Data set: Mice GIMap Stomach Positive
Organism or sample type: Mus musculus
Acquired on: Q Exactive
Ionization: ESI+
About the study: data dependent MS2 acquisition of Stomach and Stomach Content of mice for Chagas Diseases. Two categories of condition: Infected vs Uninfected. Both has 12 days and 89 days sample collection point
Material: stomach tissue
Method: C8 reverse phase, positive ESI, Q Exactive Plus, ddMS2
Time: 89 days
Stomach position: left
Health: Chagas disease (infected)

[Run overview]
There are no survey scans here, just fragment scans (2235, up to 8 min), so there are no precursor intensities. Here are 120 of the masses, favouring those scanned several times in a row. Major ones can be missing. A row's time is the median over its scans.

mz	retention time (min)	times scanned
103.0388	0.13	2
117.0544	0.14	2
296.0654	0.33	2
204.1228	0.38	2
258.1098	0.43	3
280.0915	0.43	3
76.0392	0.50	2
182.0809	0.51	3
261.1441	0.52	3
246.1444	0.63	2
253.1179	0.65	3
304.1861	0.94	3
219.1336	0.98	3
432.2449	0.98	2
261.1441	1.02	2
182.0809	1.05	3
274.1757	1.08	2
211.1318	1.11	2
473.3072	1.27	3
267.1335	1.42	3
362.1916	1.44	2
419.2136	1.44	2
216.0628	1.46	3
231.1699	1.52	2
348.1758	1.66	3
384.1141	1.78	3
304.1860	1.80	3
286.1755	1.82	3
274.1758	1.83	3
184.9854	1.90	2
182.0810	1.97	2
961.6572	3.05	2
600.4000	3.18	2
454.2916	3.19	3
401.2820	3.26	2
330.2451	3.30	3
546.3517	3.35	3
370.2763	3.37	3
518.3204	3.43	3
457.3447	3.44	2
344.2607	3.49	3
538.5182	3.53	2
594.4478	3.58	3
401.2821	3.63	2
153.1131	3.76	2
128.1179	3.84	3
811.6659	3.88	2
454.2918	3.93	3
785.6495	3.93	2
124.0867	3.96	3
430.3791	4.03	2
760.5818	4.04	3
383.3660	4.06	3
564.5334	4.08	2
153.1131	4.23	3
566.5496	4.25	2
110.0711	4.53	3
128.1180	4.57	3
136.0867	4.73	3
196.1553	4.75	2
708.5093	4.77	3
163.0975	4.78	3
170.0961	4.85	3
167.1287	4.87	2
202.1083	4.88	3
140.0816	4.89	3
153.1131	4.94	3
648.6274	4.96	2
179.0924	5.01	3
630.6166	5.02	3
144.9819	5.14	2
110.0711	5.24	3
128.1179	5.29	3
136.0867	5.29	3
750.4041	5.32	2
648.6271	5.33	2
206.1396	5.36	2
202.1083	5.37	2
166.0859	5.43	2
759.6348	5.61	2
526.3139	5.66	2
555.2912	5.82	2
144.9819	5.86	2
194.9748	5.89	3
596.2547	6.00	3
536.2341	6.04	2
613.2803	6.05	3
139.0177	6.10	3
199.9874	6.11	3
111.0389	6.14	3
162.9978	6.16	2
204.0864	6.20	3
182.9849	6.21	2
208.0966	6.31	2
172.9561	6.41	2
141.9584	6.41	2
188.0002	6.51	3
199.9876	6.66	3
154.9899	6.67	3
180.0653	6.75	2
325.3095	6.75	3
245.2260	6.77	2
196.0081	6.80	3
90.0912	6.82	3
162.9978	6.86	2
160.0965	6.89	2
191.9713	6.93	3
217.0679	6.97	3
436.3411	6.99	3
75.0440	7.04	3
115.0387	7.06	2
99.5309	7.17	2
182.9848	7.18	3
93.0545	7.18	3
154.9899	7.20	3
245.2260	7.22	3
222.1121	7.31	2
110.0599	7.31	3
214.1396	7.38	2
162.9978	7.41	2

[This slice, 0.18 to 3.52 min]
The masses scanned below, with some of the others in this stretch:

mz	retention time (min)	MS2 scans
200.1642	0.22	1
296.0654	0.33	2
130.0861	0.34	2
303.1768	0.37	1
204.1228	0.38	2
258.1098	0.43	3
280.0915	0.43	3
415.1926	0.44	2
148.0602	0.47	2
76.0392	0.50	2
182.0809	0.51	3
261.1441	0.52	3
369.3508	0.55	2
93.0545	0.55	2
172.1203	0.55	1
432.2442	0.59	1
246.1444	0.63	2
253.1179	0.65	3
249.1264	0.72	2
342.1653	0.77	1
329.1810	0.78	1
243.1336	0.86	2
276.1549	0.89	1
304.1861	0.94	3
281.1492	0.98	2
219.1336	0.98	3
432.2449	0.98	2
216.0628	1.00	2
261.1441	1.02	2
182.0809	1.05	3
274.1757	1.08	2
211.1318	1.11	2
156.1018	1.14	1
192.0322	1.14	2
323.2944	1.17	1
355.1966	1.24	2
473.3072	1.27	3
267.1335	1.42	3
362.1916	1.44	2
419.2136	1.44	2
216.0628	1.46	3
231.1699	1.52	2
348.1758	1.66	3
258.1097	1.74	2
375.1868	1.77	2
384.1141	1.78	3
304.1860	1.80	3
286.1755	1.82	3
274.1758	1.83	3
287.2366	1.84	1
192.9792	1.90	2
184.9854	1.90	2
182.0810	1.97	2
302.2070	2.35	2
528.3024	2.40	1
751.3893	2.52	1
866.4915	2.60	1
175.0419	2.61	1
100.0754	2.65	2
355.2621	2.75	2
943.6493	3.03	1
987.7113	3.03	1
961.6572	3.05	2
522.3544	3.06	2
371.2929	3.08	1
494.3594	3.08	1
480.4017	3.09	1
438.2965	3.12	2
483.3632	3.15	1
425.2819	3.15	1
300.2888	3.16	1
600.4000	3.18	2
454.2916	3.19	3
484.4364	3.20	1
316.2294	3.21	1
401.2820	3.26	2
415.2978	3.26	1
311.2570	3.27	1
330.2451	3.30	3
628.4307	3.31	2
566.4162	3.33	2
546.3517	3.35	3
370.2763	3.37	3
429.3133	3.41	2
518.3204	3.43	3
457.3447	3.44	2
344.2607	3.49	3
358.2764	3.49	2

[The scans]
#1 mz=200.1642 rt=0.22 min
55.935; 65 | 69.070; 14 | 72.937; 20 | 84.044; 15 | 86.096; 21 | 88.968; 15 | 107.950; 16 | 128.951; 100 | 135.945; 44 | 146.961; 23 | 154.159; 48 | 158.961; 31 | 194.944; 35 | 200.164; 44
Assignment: Tentative composition C11H22NO2+. Much of the strong signal is not assigned to this ion.

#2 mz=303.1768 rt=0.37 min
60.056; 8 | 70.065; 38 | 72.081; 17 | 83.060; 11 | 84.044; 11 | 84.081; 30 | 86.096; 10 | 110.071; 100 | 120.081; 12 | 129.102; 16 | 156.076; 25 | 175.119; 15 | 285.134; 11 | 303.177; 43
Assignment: Tentative composition C11H23N6O4+.
Assigned peaks: m/z 303.177 precursor; m/z 175.119 C6H15N4O2+; m/z 156.076 C6H10N3O2+; m/z 129.102 C6H13N2O+; m/z 120.081 C8H10N+; m/z 110.071 C5H8N3+; m/z 86.096 C5H12N+; m/z 84.081 C5H10N+; m/z 84.044 C4H6NO+; m/z 83.060 C4H7N2+; m/z 72.081 C4H10N+; m/z 70.065 C4H8N+

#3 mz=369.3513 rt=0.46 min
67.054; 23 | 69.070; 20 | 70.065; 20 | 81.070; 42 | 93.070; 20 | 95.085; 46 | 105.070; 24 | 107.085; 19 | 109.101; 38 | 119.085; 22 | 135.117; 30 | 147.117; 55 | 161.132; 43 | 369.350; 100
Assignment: Fragments with one fitting formula: 161.132 C12H17+, 147.117 C11H15+, 135.117 C10H15+, 119.085 C9H11+, 109.101 C8H13+, 107.085 C8H11+, 105.070 C8H9+, 95.085 C7H11+, 93.070 C7H9+, 81.070 C6H9+, 70.065 C4H8N+, 69.070 C5H9+, 67.054 C5H7+.

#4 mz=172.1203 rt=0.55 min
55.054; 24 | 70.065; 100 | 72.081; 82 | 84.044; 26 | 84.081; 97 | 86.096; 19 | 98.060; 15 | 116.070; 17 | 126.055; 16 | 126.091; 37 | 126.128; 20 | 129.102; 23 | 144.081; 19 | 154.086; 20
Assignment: Fragments with one fitting formula: 129.102 C6H13N2O+, 126.128 C8H16N+, 126.091 C7H12NO+, 116.070 C5H10NO2+, 98.060 C5H8NO+.

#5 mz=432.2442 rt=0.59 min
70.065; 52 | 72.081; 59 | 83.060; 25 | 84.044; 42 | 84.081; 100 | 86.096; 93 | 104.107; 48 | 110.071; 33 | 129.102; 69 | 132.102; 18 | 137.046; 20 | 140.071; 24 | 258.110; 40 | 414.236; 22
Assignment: Tentative composition C18H34N5O7+.
Assigned peaks: m/z 258.110 C12H18O6+•; m/z 140.071 C7H10NO2+; m/z 137.046 C5H5N4O+; m/z 132.102 C6H14NO2+; m/z 129.102 C6H13N2O+; m/z 110.071 C5H8N3+; m/z 104.107 C5H14NO+; m/z 86.096 C5H12N+; m/z 84.081 C5H10N+; m/z 84.044 C4H6NO+; m/z 83.060 C4H7N2+; m/z 72.081 C4H10N+; m/z 70.065 C4H8N+

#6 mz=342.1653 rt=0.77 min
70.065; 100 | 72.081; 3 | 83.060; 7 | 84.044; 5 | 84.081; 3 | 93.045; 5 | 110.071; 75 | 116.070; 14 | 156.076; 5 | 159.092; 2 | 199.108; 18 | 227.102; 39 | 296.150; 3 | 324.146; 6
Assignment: [M+H]+ of C15H23N3O6; a weak lead is Pro-Glu-Pro, O=C(O)CCC(NC(=O)C1CCCN1)C(=O)N1CCCC1C(=O)O or something close to it.
Assigned peaks: m/z 227.102 C10H15N2O4+; m/z 199.108 C9H15N2O3+; m/z 156.076 C6H10N3O2+; m/z 116.070 C5H10NO2+; m/z 110.071 C5H8N3+; m/z 93.045 C5H5N2+; m/z 84.044 C4H6NO+; m/z 83.060 C4H7N2+; m/z 70.065 C4H8N+

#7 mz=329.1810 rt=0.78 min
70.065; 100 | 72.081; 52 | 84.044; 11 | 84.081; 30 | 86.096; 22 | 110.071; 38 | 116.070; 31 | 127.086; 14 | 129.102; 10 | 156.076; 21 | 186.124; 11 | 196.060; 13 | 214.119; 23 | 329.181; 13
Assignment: [M+H]+ of C14H24N4O5; a weak lead is Val-Asn-Pro, CC(C)C(N)C(=O)NC(CC(N)=O)C(=O)N1CCCC1C(=O)O or something close to it.
Assigned peaks: m/z 329.181 precursor; m/z 214.119 C9H16N3O3+; m/z 196.060 C9H10NO4+; m/z 186.124 C8H16N3O2+; m/z 156.076 C6H10N3O2+; m/z 129.102 C6H13N2O+; m/z 127.086 C6H11N2O+; m/z 116.070 C5H10NO2+; m/z 110.071 C5H8N3+; m/z 86.096 C5H12N+; m/z 84.081 C5H10N+; m/z 84.044 C4H6NO+; m/z 72.081 C4H10N+; m/z 70.065 C4H8N+

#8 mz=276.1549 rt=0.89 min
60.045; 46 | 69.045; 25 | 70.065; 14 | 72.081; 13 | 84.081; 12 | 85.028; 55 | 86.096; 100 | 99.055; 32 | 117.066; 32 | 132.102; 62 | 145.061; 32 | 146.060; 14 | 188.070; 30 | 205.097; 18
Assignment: Likely formula C11H21N3O5 ([M+H]+, ion C11H22N3O5+). A better scan would help confirm this.
Assigned peaks: m/z 205.097 C11H13N2O2+; m/z 146.060 C9H8NO+; m/z 145.061 C5H9N2O3+; m/z 132.102 C6H14NO2+; m/z 117.066 C4H9N2O2+; m/z 99.055 C4H7N2O+; m/z 86.096 C5H12N+; m/z 85.028 C4H5O2+; m/z 84.081 C5H10N+; m/z 72.081 C4H10N+; m/z 70.065 C4H8N+; m/z 69.045 C3H5N2+; m/z 60.045 C2H6NO+

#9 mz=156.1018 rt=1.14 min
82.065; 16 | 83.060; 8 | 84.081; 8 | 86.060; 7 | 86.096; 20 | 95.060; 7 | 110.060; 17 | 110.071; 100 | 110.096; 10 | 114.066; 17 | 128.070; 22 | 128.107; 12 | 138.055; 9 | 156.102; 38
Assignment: The ion is C8H14NO2+.

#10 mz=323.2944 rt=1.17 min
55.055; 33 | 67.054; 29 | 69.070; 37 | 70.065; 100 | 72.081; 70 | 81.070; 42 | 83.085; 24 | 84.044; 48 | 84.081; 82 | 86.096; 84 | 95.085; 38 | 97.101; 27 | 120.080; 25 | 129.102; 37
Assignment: Fragments with one fitting formula: 120.080 C8H10N+, 97.101 C7H13+, 95.085 C7H11+, 86.096 C5H12N+, 84.081 C5H10N+, 84.044 C4H6NO+, 83.085 C6H11+, 81.070 C6H9+, 72.081 C4H10N+, 70.065 C4H8N+, 69.070 C5H9+, 67.054 C5H7+, 55.055 C4H7+.

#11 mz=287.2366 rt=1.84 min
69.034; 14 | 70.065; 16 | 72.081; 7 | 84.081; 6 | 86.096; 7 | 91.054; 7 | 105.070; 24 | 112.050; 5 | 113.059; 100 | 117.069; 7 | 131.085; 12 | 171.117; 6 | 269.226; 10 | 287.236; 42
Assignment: Fragments with one fitting formula: 171.117 C13H15+, 131.085 C10H11+, 117.069 C9H9+, 105.070 C8H9+, 91.054 C7H7+, 86.096 C5H12N+, 84.081 C5H10N+, 72.081 C4H10N+, 70.065 C4H8N+, 69.034 C4H5O+.

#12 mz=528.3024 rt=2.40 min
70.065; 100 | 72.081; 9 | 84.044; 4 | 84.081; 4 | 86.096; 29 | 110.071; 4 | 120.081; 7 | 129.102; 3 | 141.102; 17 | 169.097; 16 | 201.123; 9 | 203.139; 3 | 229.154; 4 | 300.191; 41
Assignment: Likely formula C24H41N5O8 ([M+H]+, ion C24H42N5O8+).
Assigned peaks: m/z 300.191 C14H26N3O4+; m/z 201.123 C9H17N2O3+; m/z 169.097 C8H13N2O2+; m/z 141.102 C7H13N2O+; m/z 120.081 C8H10N+; m/z 110.071 C5H8N3+; m/z 86.096 C5H12N+; m/z 84.081 C5H10N+; m/z 72.081 C4H10N+; m/z 70.065 C4H8N+

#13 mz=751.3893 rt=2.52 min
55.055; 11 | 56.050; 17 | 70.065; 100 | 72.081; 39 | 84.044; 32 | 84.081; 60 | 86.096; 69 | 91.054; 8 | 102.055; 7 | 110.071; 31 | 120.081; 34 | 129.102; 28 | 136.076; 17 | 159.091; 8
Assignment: Candidate ion formulas, none certain: C40H55N4O10+ 0.14. Fragments with one fitting formula: 159.091 C10H11N2+, 136.076 C8H10NO+, 129.102 C6H13N2O+, 120.081 C8H10N+, 110.071 C5H8N3+, 102.055 C4H8NO2+, 91.054 C7H7+, 86.096 C5H12N+, 84.081 C5H10N+, 84.044 C4H6NO+, 72.081 C4H10N+, 70.065 C4H8N+, 56.050 C3H6N+, 55.055 C4H7+.

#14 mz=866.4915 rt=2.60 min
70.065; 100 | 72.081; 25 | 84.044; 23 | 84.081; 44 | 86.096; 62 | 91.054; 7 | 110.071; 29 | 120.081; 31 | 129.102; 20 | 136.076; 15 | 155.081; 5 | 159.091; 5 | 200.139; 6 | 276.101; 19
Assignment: Fragments with one fitting formula: 159.091 C10H11N2+, 155.081 C7H11N2O2+, 136.076 C8H10NO+, 129.102 C6H13N2O+, 120.081 C8H10N+, 110.071 C5H8N3+, 91.054 C7H7+, 86.096 C5H12N+, 84.081 C5H10N+, 84.044 C4H6NO+, 72.081 C4H10N+, 70.065 C4H8N+.

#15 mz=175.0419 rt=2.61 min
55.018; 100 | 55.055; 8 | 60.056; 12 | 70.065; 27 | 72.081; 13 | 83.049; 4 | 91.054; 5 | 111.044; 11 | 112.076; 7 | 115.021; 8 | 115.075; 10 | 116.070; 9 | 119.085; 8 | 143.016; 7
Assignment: Fragments with one fitting formula: 115.075 C6H11O2+, 111.044 C6H7O2+, 55.055 C4H7+, 55.018 C3H3O+.

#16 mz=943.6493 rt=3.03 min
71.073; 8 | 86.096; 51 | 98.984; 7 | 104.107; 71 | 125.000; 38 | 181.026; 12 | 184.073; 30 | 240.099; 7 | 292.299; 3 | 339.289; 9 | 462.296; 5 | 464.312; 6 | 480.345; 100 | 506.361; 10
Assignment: Fragments with one fitting formula: 104.107 C5H14NO+, 86.096 C5H12N+.

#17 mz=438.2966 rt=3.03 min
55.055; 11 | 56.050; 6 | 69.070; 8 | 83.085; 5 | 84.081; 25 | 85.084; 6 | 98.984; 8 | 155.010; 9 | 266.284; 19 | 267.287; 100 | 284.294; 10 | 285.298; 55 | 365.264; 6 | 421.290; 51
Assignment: Tentative composition C21H45NO6P+.

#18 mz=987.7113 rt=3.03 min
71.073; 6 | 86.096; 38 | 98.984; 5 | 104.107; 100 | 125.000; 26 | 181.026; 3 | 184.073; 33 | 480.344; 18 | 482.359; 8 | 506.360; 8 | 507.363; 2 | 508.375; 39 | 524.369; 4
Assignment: Tentative composition C50H105N2O12P2+.
Assigned peaks: m/z 508.375 C26H55NO6P+; m/z 506.360 C26H53NO6P+; m/z 482.359 C24H53NO6P+; m/z 480.344 C24H51NO6P+; m/z 184.073 C5H15NO4P+; m/z 125.000 C2H6O4P+; m/z 104.107 C5H14NO+; m/z 98.984 H4O4P+; m/z 86.096 C5H12N+

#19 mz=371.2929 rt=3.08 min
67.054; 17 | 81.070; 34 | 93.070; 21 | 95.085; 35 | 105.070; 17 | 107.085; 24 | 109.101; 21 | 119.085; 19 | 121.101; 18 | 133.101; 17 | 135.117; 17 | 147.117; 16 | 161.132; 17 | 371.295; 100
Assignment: The ion is C25H39O2+.
Assigned peaks: m/z 371.295 precursor; m/z 161.132 C12H17+; m/z 147.117 C11H15+; m/z 135.117 C10H15+; m/z 133.101 C10H13+; m/z 121.101 C9H13+; m/z 119.085 C9H11+; m/z 109.101 C8H13+; m/z 107.085 C8H11+; m/z 105.070 C8H9+; m/z 95.085 C7H11+; m/z 93.070 C7H9+; m/z 81.070 C6H9+; m/z 67.054 C5H7+

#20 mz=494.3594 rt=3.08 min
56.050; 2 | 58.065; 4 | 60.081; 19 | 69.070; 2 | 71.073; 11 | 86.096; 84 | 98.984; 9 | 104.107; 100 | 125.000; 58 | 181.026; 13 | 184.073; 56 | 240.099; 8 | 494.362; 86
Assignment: Lipid LPC O-17:1 (C25H52NO6P, [M+H]+); chains and positions are not fixed.
Assigned peaks: m/z 494.362 precursor; m/z 240.099 C8H19NO5P+; m/z 184.073 C5H15NO4P+; m/z 181.026 C5H10O5P+; m/z 125.000 C2H6O4P+; m/z 104.107 C5H14NO+; m/z 98.984 H4O4P+; m/z 86.096 C5H12N+; m/z 60.081 C3H10N+

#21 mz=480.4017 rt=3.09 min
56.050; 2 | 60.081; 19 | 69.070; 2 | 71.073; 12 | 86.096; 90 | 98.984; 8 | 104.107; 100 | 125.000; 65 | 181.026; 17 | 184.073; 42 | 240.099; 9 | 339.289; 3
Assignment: Fragments with one fitting formula: 104.107 C5H14NO+, 86.096 C5H12N+, 60.081 C3H10N+.

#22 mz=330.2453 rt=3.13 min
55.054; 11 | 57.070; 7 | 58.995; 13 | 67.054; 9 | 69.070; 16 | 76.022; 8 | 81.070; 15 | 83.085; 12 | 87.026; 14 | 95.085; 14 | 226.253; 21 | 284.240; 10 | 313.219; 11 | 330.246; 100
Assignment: Likely formula C18H35NO2S ([M+H]+, ion C18H36NO2S+).
Candidates for C18H35NO2S [M+H]+, with the chance of each: CCCCCCCCCCCCCCC1NC(C(=O)O)CS1 (in silico) (0.21); not listed (0.79)
Assigned peaks: m/z 330.246 precursor; m/z 313.219 C18H33O2S+; m/z 284.240 C17H34NS+; m/z 226.253 C15H32N+; m/z 95.085 C7H11+; m/z 87.026 C4H7S+; m/z 83.085 C6H11+; m/z 81.070 C6H9+; m/z 76.022 C2H6NS+; m/z 69.070 C5H9+; m/z 67.054 C5H7+; m/z 58.995 C2H3S+; m/z 57.070 C4H9+; m/z 55.054 C4H7+

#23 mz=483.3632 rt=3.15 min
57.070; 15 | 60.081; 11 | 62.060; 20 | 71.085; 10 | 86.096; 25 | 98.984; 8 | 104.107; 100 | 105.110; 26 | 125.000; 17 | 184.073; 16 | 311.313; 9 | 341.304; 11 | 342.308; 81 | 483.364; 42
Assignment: Fragments with one fitting formula: 104.107 C5H14NO+, 86.096 C5H12N+, 71.085 C5H11+, 62.060 C2H8NO+, 60.081 C3H10N+, 57.070 C4H9+.

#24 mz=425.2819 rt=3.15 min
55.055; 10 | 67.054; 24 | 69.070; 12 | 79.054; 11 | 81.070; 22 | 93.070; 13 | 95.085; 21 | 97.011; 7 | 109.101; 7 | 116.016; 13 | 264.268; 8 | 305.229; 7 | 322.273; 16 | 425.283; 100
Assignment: C23H41N2O3S+ fits the precursor's mass; [M+H]+ of C23H40N2O3S. Structure not assigned.
Assigned peaks: m/z 425.283 precursor; m/z 322.273 C20H36NO2+; m/z 305.229 C20H33S+; m/z 264.268 C18H34N+; m/z 116.016 C4H6NOS+; m/z 109.101 C8H13+; m/z 97.011 C5H5S+; m/z 95.085 C7H11+; m/z 93.070 C7H9+; m/z 81.070 C6H9+; m/z 79.054 C6H7+; m/z 69.070 C5H9+; m/z 67.054 C5H7+; m/z 55.055 C4H7+

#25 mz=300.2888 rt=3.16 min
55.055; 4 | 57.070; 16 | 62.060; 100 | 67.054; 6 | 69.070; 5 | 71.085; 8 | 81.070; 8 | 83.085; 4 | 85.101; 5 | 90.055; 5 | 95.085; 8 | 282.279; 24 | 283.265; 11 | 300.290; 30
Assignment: Putatively Palmitoylethanolamide (C18H37NO2, [M+H]+): CCCCCCCCCCCCCCCC(=O)NCCO Shorthand NAE 16:0. Chain isomers are possible.
Assigned peaks: m/z 300.290 precursor; m/z 282.279 C18H36NO+; m/z 95.085 C7H11+; m/z 85.101 C6H13+; m/z 83.085 C6H11+; m/z 81.070 C6H9+; m/z 71.085 C5H11+; m/z 69.070 C5H9+; m/z 67.054 C5H7+; m/z 62.060 C2H8NO+; m/z 57.070 C4H9+; m/z 55.055 C4H7+

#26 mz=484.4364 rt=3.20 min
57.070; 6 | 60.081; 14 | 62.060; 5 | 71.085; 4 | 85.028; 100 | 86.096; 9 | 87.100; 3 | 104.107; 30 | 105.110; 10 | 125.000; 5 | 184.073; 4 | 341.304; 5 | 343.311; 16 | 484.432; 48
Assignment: acylcarnitine; CAR 22:0; C29H57NO4; [M+H]+.
Assigned peaks: m/z 484.432 precursor; m/z 341.304 C21H41O3+; m/z 104.107 C5H14NO+; m/z 86.096 C5H12N+; m/z 85.028 C4H5O2+; m/z 71.085 C5H11+; m/z 62.060 C2H8NO+; m/z 60.081 C3H10N+; m/z 57.070 C4H9+

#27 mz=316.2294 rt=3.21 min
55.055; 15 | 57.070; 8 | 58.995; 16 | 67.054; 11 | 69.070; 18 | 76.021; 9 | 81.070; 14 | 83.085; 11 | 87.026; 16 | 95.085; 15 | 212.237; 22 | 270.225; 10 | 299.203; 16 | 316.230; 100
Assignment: Likely formula C17H33NO2S ([M+H]+, ion C17H34NO2S+).
Candidates for C17H33NO2S [M+H]+, with the chance of each: 2-tridecyl-1,3-thiazolidine-4-carboxylic acid, CCCCCCCCCCCCCC1NC(C(=O)O)CS1 (0.42); not listed (0.58)
Assigned peaks: m/z 316.230 precursor; m/z 299.203 C17H31O2S+; m/z 270.225 C16H32NS+; m/z 212.237 C14H30N+; m/z 95.085 C7H11+; m/z 87.026 C4H7S+; m/z 83.085 C6H11+; m/z 81.070 C6H9+; m/z 76.021 C2H6NS+; m/z 69.070 C5H9+; m/z 67.054 C5H7+; m/z 58.995 C2H3S+; m/z 57.070 C4H9+; m/z 55.055 C4H7+

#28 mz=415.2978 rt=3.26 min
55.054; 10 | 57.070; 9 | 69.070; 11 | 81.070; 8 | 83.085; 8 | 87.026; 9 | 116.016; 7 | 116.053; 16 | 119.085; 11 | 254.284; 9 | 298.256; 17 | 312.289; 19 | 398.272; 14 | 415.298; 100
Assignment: Likely formula C22H42N2O3S ([M+H]+, ion C22H43N2O3S+).
Candidates for C22H42N2O3S [M+H]+, with the chance of each: CCCCCCCCCCCCCCCC1NC(C(=O)NC(C)C(=O)O)CS1 (in silico) (0.17); not listed (0.83)
Assigned peaks: m/z 415.298 precursor; m/z 398.272 C22H40NO3S+; m/z 312.289 C19H38NO2+; m/z 298.256 C18H36NS+; m/z 254.284 C17H36N+; m/z 119.085 C9H11+; m/z 116.053 C5H10NS+; m/z 116.016 C4H6NOS+; m/z 87.026 C4H7S+; m/z 83.085 C6H11+; m/z 81.070 C6H9+; m/z 69.070 C5H9+; m/z 57.070 C4H9+; m/z 55.054 C4H7+

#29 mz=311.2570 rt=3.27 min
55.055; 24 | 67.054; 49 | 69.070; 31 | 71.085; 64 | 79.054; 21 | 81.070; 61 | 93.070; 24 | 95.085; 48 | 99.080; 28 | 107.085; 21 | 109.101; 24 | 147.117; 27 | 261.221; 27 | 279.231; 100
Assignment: The ion is C19H35O3+.
Assigned peaks: m/z 279.231 C18H31O2+; m/z 261.221 C18H29O+; m/z 147.117 C11H15+; m/z 109.101 C8H13+; m/z 107.085 C8H11+; m/z 99.080 C6H11O+; m/z 95.085 C7H11+; m/z 93.070 C7H9+; m/z 81.070 C6H9+; m/z 79.054 C6H7+; m/z 71.085 C5H11+; m/z 69.070 C5H9+; m/z 67.054 C5H7+; m/z 55.055 C4H7+

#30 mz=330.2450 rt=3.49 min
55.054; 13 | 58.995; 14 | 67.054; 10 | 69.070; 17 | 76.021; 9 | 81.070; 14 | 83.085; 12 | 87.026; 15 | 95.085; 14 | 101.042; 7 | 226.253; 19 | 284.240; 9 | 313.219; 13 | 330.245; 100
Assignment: Likely formula C18H35NO2S ([M+H]+, ion C18H36NO2S+).
Candidates for C18H35NO2S [M+H]+, with the chance of each: CCCCCCCCCCCCCCC1NC(C(=O)O)CS1 (in silico) (0.21); not listed (0.79)
Assigned peaks: m/z 330.245 precursor; m/z 313.219 C18H33O2S+; m/z 284.240 C17H34NS+; m/z 226.253 C15H32N+; m/z 101.042 C5H9S+; m/z 95.085 C7H11+; m/z 87.026 C4H7S+; m/z 83.085 C6H11+; m/z 81.070 C6H9+; m/z 76.021 C2H6NS+; m/z 69.070 C5H9+; m/z 67.054 C5H7+; m/z 58.995 C2H3S+; m/z 55.054 C4H7+

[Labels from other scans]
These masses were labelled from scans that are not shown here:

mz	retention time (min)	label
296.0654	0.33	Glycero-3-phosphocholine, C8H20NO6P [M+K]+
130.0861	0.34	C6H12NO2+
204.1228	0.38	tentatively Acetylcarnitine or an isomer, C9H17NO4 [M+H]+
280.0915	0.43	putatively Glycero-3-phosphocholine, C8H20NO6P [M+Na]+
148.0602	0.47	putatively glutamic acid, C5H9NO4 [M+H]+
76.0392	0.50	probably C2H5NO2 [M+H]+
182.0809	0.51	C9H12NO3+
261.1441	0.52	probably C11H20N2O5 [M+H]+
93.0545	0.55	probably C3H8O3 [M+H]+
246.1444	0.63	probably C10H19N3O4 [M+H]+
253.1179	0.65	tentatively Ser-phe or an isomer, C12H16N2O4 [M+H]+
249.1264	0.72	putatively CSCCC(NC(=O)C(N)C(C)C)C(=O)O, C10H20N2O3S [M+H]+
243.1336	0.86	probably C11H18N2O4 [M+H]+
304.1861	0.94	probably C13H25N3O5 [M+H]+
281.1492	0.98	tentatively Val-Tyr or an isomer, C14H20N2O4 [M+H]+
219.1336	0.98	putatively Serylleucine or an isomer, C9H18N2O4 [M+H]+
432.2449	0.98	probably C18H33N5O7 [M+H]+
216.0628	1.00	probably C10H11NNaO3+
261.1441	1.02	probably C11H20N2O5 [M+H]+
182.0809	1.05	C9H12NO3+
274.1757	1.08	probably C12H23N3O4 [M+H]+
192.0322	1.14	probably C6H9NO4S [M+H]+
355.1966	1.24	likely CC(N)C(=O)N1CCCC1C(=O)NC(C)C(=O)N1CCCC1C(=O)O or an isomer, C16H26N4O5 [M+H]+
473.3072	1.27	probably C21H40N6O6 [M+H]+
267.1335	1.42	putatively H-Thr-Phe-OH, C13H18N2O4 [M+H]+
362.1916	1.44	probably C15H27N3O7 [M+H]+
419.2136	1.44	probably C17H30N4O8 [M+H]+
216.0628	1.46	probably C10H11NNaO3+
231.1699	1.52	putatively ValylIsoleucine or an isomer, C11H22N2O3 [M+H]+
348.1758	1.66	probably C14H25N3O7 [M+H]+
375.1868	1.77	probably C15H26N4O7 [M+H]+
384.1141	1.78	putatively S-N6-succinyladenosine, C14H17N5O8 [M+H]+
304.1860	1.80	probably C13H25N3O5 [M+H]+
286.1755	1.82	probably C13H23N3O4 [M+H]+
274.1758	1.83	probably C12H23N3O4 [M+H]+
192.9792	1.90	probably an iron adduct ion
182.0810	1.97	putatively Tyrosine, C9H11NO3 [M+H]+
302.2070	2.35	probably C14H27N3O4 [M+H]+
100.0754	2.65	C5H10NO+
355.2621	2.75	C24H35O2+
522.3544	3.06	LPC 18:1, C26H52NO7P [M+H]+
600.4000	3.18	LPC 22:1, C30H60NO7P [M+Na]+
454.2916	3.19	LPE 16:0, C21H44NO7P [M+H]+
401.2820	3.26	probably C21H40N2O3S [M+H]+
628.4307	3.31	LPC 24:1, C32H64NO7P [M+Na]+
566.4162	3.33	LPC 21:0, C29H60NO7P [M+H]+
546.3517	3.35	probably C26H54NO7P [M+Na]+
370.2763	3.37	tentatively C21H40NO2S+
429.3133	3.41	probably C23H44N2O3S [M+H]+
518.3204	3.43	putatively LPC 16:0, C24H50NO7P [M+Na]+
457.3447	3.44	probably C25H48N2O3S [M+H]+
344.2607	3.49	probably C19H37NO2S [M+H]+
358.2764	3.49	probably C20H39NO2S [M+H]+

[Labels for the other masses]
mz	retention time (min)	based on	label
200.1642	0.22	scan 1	tentatively C11H22NO2+ (the spectrum may be mixed)
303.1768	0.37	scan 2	tentatively C11H23N6O4+
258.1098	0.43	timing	probably [M+H]+ of the molecule that gives 280.0915 (putatively Glycero-3-phosphocholine)
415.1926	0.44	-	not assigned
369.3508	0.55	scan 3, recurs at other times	not assigned (perhaps background, or a peak's tail)
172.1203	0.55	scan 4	not assigned
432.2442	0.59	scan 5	tentatively C18H34N5O7+
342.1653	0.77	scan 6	tentatively Pro-Glu-Pro or an isomer, C15H23N3O6 [M+H]+
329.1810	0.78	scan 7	tentatively Val-Asn-Pro or an isomer, C14H24N4O5 [M+H]+
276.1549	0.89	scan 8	probably C11H21N3O5 [M+H]+
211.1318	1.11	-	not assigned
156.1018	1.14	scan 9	probably C8H14NO2+
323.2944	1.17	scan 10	not assigned
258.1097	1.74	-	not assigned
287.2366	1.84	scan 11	not assigned
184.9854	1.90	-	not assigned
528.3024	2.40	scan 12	probably C24H41N5O8 [M+H]+
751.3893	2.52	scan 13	not assigned
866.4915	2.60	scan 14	not assigned
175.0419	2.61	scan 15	not assigned
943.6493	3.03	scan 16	not assigned
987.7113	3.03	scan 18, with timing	probably [2M+H]+ of the molecule that gives 494.3594 (LPC O-17:1)
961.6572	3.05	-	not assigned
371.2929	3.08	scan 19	C25H39O2+
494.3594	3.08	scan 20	LPC O-17:1, C25H52NO6P [M+H]+
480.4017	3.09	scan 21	not assigned
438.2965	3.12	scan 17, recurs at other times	tentatively C21H45NO6P+ (perhaps background, or a peak's tail)
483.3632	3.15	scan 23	not assigned
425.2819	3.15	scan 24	probably C23H40N2O3S [M+H]+
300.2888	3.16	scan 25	putatively Palmitoylethanolamide or an isomer, C18H37NO2 [M+H]+
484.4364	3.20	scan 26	CAR 22:0, C29H57NO4 [M+H]+
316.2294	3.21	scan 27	probably C17H33NO2S [M+H]+
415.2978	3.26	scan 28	probably C22H42N2O3S [M+H]+
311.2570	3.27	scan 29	C19H35O3+
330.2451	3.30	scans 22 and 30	probably C18H35NO2S [M+H]+

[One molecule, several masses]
- At 0.43 min, 2 masses probably come from one molecule, putatively Glycero-3-phosphocholine (C8H20NO6P): 280.0915 [M+Na]+ and 258.1098 [M+H]+.
- At 3.08 min, 2 masses probably come from one molecule, LPC O-17:1 (C25H52NO6P): 494.3594 [M+H]+ and 987.7113 [2M+H]+.